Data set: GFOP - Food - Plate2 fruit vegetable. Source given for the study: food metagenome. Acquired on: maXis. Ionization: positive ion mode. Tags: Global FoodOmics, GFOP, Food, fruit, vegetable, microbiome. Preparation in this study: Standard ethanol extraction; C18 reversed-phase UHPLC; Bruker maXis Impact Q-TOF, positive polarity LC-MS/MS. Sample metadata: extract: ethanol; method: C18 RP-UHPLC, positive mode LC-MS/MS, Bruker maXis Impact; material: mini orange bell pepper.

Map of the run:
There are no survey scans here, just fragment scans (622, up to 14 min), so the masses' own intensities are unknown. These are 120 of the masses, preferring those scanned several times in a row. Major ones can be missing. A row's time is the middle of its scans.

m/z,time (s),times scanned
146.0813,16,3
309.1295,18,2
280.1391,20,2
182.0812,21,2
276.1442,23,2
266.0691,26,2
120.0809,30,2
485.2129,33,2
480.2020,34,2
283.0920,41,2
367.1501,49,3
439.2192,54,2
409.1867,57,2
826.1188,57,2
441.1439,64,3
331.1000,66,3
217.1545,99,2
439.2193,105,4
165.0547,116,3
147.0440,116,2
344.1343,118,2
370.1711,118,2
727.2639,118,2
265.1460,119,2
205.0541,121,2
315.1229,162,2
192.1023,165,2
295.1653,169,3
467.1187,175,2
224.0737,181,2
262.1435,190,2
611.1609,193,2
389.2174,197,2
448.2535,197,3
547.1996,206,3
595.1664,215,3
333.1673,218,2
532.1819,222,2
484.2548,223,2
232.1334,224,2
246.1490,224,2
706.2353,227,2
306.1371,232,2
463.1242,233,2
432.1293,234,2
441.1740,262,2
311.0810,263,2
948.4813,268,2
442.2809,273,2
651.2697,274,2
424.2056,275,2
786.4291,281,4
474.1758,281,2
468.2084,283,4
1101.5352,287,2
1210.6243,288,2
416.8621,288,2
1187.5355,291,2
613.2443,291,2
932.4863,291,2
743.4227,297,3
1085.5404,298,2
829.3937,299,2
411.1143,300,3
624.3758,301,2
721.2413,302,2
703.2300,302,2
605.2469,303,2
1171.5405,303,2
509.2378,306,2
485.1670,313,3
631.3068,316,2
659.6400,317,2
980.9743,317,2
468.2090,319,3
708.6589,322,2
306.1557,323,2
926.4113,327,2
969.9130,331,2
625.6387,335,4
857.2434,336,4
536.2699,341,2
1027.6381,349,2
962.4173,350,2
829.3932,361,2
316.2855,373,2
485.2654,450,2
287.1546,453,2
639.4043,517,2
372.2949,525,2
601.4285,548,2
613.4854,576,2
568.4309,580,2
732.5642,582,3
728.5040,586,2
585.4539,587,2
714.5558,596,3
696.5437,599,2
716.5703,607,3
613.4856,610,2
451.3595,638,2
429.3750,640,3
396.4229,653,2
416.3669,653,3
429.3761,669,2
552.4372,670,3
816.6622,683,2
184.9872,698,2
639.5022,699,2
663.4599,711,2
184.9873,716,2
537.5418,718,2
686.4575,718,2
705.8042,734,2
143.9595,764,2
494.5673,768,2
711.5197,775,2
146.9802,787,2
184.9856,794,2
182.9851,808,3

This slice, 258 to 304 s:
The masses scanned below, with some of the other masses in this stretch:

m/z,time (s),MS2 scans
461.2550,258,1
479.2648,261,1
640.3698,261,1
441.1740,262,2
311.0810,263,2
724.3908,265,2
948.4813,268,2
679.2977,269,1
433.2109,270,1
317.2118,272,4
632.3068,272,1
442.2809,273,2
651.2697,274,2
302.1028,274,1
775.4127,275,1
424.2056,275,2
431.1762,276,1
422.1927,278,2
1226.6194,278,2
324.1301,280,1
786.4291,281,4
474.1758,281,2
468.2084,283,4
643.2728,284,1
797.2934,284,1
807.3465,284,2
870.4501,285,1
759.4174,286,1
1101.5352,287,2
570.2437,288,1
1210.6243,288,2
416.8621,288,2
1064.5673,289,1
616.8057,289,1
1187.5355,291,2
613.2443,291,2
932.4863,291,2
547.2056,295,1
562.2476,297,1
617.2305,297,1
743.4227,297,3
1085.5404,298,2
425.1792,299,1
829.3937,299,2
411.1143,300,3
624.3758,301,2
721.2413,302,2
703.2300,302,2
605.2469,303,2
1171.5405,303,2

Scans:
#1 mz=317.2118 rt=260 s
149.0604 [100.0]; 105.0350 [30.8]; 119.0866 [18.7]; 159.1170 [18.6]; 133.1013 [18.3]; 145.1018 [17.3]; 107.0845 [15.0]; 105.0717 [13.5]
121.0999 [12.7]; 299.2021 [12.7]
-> Composition C20H29O3+; not identified further. (p = 1.00)

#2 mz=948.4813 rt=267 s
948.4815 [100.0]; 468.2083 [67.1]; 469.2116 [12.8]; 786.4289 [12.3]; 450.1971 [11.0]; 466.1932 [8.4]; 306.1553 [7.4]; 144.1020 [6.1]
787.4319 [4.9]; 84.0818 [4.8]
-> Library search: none. Formula: undetermined. Mass differences fit C6H10O5 to 786.4289. Fragments with one fitting formula: 144.1020 C7H14NO2+.

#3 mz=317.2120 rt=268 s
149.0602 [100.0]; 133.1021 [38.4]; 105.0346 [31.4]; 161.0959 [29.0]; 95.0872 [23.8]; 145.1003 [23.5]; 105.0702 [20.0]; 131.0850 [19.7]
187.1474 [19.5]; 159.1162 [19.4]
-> Tentative composition C20H29O3+. (p = 0.76)

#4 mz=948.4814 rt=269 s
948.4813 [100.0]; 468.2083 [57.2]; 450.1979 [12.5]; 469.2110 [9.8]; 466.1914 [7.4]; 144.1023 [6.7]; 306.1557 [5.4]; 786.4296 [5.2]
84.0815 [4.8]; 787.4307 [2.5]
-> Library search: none. Formula: undetermined. Fragments with one fitting formula: 144.1023 C7H14NO2+, 84.0815 C5H10N+.

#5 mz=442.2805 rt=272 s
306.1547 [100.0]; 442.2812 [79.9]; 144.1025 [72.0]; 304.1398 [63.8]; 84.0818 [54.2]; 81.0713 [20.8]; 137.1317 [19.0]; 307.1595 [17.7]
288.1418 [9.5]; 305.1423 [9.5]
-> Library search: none. Ranked ion formulas (unconfirmed): C23H40NO7+, score 0.30. Fragments with one fitting formula: 144.1025 C7H14NO2+.

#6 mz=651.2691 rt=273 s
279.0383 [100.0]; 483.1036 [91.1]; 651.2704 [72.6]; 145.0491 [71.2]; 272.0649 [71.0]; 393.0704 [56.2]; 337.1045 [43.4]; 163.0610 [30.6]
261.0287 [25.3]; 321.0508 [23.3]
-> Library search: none. Formula: undetermined.

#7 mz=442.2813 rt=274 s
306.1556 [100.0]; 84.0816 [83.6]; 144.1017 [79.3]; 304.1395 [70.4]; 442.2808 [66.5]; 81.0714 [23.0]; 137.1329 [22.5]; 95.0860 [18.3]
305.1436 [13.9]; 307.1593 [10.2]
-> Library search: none. Ranked ion formulas (unconfirmed): C24H44NO2S2+, score 0.57; C23H40NO7+, score 0.38. If right, neutral C24H43NO2S2, [M+H]+. Assuming C24H44NO2S2+: fragment formulas: 306.1556 C14H28NO2S2+, 304.1395 C14H26NO2S2+, 144.1017 C7H14NO2+, 84.0816 C5H10N+.

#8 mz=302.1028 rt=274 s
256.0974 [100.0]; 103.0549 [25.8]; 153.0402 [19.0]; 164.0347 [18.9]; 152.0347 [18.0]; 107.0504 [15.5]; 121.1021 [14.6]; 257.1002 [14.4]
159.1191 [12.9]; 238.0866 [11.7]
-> Ion C16H16NO5+, likely [M+H]+ of C16H15NO5; structure open. (p = 0.94).
Ranked candidates for C16H15NO5 [M+H]+:
O=C(O)c1ccc(O)c(NC(Cc2ccccc2)C(=O)O)c1, p=14%
something else, p=86%

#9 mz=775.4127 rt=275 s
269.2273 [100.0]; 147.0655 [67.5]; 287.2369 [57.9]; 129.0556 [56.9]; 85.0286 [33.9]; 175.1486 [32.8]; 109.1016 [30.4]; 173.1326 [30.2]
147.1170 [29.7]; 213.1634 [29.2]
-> Tentative composition C38H63O16+. (p = 0.55)

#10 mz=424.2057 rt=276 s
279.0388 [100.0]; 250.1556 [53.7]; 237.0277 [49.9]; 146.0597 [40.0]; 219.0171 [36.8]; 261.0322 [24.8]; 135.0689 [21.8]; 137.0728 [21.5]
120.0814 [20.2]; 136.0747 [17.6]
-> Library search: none. Formula: undetermined. Fragments with one fitting formula: 120.0814 C8H10N+. Often a marker: 120.0814 (phenylalanine immonium); isomers are possible.

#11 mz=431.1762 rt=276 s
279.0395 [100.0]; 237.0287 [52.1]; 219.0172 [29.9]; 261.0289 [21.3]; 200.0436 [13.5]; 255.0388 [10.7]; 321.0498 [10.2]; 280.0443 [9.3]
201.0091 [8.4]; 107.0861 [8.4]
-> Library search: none. Formula: undetermined. Fragments with one fitting formula: 107.0861 C8H11+.

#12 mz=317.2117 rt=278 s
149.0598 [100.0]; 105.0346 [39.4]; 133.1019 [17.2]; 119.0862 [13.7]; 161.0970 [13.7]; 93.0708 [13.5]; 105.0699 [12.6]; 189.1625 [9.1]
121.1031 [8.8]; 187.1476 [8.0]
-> Tentative composition C20H29O3+. (p = 0.76)

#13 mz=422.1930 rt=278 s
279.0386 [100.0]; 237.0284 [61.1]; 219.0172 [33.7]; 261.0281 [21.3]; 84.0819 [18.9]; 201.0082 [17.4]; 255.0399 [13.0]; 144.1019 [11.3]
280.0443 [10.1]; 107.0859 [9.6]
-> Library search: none. Formula: undetermined. Fragments with one fitting formula: 107.0859 C8H11+.

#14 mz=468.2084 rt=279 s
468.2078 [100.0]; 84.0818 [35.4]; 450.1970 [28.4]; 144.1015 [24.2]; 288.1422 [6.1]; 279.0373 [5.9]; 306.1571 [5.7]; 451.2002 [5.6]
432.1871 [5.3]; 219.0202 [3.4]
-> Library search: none. Formula: undetermined. Mass differences fit H2O to 450.1970, 2 H2O to 432.1871, C6H10O5 to 306.1571, C12H20O10 to 144.1015.

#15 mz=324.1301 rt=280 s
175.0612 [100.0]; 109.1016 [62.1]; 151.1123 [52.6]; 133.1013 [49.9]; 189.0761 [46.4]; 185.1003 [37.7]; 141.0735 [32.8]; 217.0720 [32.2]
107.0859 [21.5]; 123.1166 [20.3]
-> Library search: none. Formula: undetermined. Fragments with one fitting formula: 133.1013 C10H13+, 123.1166 C9H15+, 109.1016 C8H13+, 107.0859 C8H11+.

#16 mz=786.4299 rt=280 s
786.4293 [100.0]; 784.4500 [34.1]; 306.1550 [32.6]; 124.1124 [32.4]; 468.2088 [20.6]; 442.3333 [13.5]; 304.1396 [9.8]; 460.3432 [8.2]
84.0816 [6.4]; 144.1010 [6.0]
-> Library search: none. Formula: undetermined. Fragments with one fitting formula: 124.1124 C8H14N+, 84.0816 C5H10N+. Often a marker: 84.0816 (lysine or pipecolate immonium); isomers are possible.

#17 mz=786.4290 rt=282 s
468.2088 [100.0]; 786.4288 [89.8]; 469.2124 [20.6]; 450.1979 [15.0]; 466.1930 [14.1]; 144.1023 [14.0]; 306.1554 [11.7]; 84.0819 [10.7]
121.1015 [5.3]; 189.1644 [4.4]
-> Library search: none. Formula: undetermined. Fragments with one fitting formula: 144.1023 C7H14NO2+, 121.1015 C9H13+.

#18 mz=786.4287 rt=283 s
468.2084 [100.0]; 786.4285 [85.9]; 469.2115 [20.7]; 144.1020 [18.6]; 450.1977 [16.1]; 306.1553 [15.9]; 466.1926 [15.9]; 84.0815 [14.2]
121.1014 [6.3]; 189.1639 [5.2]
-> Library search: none. Formula: undetermined. Fragments with one fitting formula: 144.1020 C7H14NO2+, 121.1014 C9H13+, 84.0815 C5H10N+.

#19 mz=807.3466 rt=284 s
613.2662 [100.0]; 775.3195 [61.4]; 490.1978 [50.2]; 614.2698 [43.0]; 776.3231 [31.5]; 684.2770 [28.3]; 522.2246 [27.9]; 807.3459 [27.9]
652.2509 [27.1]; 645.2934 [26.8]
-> Fragment formulas: 775.3195 C40H47N4O12+, 684.2770 C34H42N3O12+, 490.1978 C27H28N3O6+. [M+H]+ of C41H50N4O13; a weak lead is C=CC1=C(C)C(Cc2[nH]c(C3c4[nH]c(Cc5[nH]c(C=O)c(C)c5CCOC5OC(CO)C(O)C(O)C5O)c(C)c4C(=O)C3C(=O)OC)c(CCC(=O)O)c2C)NC1=O or something close to it. (p = 0.62)

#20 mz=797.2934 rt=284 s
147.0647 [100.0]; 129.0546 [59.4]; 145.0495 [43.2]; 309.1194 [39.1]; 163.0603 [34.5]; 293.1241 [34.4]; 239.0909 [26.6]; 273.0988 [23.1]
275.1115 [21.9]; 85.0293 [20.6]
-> Fragments: 309.1194 C12H21O9+, 293.1241 C12H21O8+, 163.0603 C6H11O5+, 147.0647 C6H11O4+, 145.0495 C6H9O4+, 129.0546 C6H9O3+. Composition C30H53O24+; not identified further. (p = 0.91)

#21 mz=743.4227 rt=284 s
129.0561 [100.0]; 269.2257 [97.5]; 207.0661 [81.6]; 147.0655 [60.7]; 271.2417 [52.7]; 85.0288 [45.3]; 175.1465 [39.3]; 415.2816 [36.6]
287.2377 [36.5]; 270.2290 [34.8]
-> Ion C38H63O14+, likely [M+H]+ of C38H62O14; structure open. (p = 0.72) Likely class: Prenol lipids.

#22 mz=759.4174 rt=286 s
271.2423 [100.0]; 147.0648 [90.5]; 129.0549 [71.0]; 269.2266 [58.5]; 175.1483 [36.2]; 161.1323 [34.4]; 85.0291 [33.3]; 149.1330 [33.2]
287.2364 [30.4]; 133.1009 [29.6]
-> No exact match. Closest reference: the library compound, CC1OC(OC2C(CO)OC(OC3CCC4(C)C5CCC(C)(C(CO)OC6OC(CO)C(O)C(O)C6O)CC5=CCC4C3(C)C)C(O)C2O)C(O)C(O)C1O ([M+H]+ 793.4216), shifted by -34.0055 (-H2O2). So [M+H]+ of C38H62O15. Probably H2O2 fewer; the site is not known. Treat the relationship as a lead only.

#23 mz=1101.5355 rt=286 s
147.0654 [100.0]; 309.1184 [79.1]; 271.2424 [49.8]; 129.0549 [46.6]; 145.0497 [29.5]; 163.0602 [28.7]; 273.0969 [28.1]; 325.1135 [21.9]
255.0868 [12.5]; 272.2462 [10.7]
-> Ion C50H85O26+, likely [M+H]+ of C50H84O26; structure open. (p = 0.98).
Ranked candidates for C50H84O26 [M+H]+:
C=CC(C)(CCC=C(C)CCC=C(C)CCC=C(C)COC1OC(COC2OC(C)C(O)C(O)C2O)C(O)C(O)C1OC1OC(CO)C(O)C(O)C1O)OC1OC(CO)C(O)C(O)C1OC1OC(CO)C(O)C(O)C1O, p=20%
Capsianoside III, C=CC(C)(CCC=C(C)CCC=C(C)CCC=C(C)COC1OC(CO)C(O)C(O)C1OC1OC(COC2OC(C)C(O)C(O)C2O)C(O)C(O)C1O)OC1OC(CO)C(O)C(O)C1OC1OC(CO)C(O)C(O)C1O, p=17%
C=CC(C)(CCC=C(C)CCC=C(C)CCC=C(C)COC1OC(COC2OC(C)C(O)C(O)C2O)C(O)C(O)C1OC1OC(CO)C(O)C(O)C1O)OC1OC(CO)C(OC2OC(CO)C(O)C(O)C2O)C(O)C1O, p=5%
C=CC(C)(CCC=C(C)CCC=C(C)C(O)CC=C(C)COC1OC(COC2OC(C)C(O)C(O)C2O)C(OC2OC(C)C(O)C(O)C2O)C(O)C1O)OC1OC(CO)C(O)C(O)C1OC1OC(CO)C(O)C(O)C1O, p=4%
something else, p=54%

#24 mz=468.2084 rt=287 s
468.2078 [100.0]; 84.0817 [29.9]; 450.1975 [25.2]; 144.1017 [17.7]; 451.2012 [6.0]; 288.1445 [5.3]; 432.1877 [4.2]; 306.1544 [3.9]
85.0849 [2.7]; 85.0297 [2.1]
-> Fragment formulas: 450.1975 C19H32NO11+, 288.1445 C13H22NO6+, 144.1017 C7H14NO2+, 84.0817 C5H10N+. Tentative composition C19H34NO12+. (p = 0.60)

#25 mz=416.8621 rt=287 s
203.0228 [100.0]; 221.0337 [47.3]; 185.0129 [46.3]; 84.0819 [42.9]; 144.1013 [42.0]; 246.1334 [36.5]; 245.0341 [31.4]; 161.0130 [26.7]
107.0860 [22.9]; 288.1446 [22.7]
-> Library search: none. Formula: undetermined. Fragments with one fitting formula: 107.0860 C8H11+.

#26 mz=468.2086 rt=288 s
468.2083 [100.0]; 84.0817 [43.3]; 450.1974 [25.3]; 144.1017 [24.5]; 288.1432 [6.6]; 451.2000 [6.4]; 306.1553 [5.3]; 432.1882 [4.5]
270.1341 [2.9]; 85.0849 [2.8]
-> Tentative composition C19H34NO12+. (p = 0.60)

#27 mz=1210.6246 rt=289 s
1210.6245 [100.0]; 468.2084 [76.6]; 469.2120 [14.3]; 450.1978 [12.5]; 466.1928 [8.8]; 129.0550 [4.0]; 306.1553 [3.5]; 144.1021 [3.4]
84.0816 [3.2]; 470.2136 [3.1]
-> Assigned ions: 468.2084 C19H34NO12+, 466.1928 C19H32NO12+, 450.1978 C19H32NO11+, 306.1553 C13H24NO7+, 144.1021 C7H14NO2+, 129.0550 C6H9O3+. Tentative composition C57H96NO26+. (p = 0.54)

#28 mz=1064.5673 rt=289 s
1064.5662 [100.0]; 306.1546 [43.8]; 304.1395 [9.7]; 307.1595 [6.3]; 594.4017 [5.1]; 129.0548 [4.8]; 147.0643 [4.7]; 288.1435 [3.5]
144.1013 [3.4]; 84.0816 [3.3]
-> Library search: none. Formula: undetermined. Fragments with one fitting formula: 129.0548 C6H9O3+, 84.0816 C5H10N+.

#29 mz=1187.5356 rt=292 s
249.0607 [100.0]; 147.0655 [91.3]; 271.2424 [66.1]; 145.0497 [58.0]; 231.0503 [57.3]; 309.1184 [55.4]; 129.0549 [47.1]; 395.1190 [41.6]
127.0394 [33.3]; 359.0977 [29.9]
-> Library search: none. Formula: undetermined. Fragments with one fitting formula: 147.0655 C6H11O4+, 129.0549 C6H9O3+, 127.0394 C6H7O3+.

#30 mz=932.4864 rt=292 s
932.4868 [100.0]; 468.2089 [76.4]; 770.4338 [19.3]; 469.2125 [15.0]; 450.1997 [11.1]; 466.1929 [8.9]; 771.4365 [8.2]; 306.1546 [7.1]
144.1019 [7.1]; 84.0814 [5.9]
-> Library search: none. Formula: undetermined. Mass differences fit C6H10O5 to 770.4338. Fragments with one fitting formula: 84.0814 C5H10N+.

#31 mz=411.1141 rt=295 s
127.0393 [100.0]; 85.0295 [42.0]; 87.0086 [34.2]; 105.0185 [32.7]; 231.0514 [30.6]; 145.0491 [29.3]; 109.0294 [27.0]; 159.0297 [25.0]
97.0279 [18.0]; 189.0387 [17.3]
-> Tentative composition C15H23O13+. (p = 0.80).
Ranked candidates for C15H24O14 [M+H-H2O]+:
O=C(O)CC(=O)OCC1OC(OC2C(CO)OC(O)C(O)C2O)C(O)C(O)C1O (in silico), p=11%
O=C(O)CC(=O)OCC1OC(OCC2OC(O)C(O)C(O)C2O)C(O)C(O)C1O (in silico), p=6%
something else, p=83%

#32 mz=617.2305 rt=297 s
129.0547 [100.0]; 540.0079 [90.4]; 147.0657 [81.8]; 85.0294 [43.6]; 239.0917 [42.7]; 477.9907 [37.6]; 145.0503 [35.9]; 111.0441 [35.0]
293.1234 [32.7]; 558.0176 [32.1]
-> Composition C24H41O18+; not identified further. (p = 0.95)

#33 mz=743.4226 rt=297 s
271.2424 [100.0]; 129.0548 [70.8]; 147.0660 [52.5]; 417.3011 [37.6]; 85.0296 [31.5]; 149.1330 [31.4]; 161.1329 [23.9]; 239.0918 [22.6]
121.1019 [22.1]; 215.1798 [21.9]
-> Ion C38H63O14+, likely [M+H]+ of C38H62O14; structure open. (p = 0.77)

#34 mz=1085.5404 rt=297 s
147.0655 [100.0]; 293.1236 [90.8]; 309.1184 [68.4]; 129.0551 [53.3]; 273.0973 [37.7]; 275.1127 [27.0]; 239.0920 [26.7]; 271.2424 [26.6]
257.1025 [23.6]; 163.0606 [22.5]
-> Peaks explained: 309.1184 C12H21O9+, 293.1236 C12H21O8+, 275.1127 C12H19O7+, 273.0973 C12H17O7+, 147.0655 C6H11O4+, 129.0551 C6H9O3+. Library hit: Capsianoside ii; C50H84O25; [M+H]+; C=CC(C)(CCC=C(C)CCC=C(C)CCC=C(C)COC1OC(C)C(O)C(OC2OC(COC3OC(C)C(O)C(O)C3O)C(O)C(O)C2O)C1O)OC1OC(CO)C(O)C(O)C1OC1OC(CO)C(O)C(O)C1O. A positional isomer or stereoisomer could give the same spectrum.

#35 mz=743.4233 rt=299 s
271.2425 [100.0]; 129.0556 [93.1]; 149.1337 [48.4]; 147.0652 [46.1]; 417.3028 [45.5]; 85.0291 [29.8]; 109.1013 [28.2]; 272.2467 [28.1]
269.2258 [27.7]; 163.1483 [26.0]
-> Ion C38H63O14+, likely [M+H]+ of C38H62O14; structure open. (p = 0.76)

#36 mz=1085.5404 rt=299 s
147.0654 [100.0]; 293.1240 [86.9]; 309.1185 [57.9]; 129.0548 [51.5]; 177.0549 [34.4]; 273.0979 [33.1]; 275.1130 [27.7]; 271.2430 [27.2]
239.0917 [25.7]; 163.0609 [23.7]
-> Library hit: Capsianoside ii; C50H84O25; [M+H]+; OC1C(C)OC(OCC2OC(OC3C(O)C(C)OC(OCC(C)=CCCC(C)=CCCC(C)=CCCC(C)(C=C)OC4OC(CO)C(O)C(O)C4OC4OC(CO)C(O)C(O)C4O)C3O)C(O)C(O)C2O)C(O)C1O. No standard was run, so an isomer is possible.

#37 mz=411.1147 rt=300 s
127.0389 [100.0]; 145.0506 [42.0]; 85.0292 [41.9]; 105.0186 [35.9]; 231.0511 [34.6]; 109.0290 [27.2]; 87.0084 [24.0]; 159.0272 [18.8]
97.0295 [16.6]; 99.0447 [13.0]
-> Tentative composition C15H23O13+. (p = 0.80).
Ranked candidates for C15H24O14 [M+H-H2O]+:
O=C(O)CC(=O)OCC1OC(OC2C(CO)OC(O)C(O)C2O)C(O)C(O)C1O (in silico), p=11%
O=C(O)CC(=O)OCC1OC(OCC2OC(O)C(O)C(O)C2O)C(O)C(O)C1O (in silico), p=6%
something else, p=83%

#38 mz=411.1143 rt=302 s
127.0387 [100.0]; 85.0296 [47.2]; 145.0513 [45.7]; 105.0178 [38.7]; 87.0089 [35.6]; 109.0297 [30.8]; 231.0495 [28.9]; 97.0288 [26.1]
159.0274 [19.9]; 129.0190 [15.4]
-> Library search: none. Formula: undetermined. Mass differences fit C12H20O10 to 87.0089. Fragments with one fitting formula: 145.0513 C7H5N4+, 129.0190 C5H5O4+, 105.0178 C3H5O4+, 97.0288 C5H5O2+.

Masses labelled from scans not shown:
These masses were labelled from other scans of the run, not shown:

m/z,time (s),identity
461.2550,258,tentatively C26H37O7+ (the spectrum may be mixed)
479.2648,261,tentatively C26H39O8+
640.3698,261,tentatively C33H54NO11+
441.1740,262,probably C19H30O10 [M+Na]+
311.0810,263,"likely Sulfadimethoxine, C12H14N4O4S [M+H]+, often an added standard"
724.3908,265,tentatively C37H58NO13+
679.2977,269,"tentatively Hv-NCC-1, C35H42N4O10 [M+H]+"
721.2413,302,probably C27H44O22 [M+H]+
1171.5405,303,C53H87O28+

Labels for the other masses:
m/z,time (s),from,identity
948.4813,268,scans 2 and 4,unassigned
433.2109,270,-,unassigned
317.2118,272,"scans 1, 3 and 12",C20H29O3+
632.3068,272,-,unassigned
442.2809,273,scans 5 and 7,unassigned
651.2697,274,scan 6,unassigned
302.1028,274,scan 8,probably C16H15NO5 [M+H]+
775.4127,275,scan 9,tentatively C38H63O16+
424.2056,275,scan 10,unassigned
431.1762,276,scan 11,unassigned
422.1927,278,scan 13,unassigned
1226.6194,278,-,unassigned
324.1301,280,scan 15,unassigned
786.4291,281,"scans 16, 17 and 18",unassigned
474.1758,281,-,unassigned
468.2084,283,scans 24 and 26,tentatively C19H34NO12+
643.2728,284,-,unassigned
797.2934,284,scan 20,C30H53O24+
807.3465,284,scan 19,"tentatively C=CC1=C(C)C(Cc2[nH]c(C3c4[nH]c(Cc5[nH]c(C=O)c(C)c5CCOC5OC(CO)C(O)C(O)C5O)c(C)c4C(=O)C3C(=O)OC)c(CCC(=O)O)c2C)NC1=O or an isomer, C41H50N4O13 [M+H]+"
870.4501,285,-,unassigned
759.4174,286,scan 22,probably C38H62O15 [M+H]+
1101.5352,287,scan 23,probably C50H84O26 [M+H]+
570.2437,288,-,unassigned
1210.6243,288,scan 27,tentatively C57H96NO26+
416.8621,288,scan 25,unassigned
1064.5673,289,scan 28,unassigned
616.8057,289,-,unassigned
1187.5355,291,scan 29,unassigned
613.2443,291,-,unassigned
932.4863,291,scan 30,unassigned
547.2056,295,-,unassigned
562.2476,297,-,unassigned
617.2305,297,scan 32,C24H41O18+
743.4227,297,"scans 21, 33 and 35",probably C38H62O14 [M+H]+
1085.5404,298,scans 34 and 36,"putatively Capsianoside ii or an isomer, C50H84O25 [M+H]+"
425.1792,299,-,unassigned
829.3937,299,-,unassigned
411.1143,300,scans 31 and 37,tentatively C15H23O13+
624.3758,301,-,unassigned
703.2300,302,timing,probably [M+H-H2O]+ of the molecule that gives 721.2413 (C27H44O22)
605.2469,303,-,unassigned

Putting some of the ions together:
- At 302 s, 2 masses probably come from one molecule, C27H44O22: 721.2413 [M+H]+ and 703.2300 [M+H-H2O]+.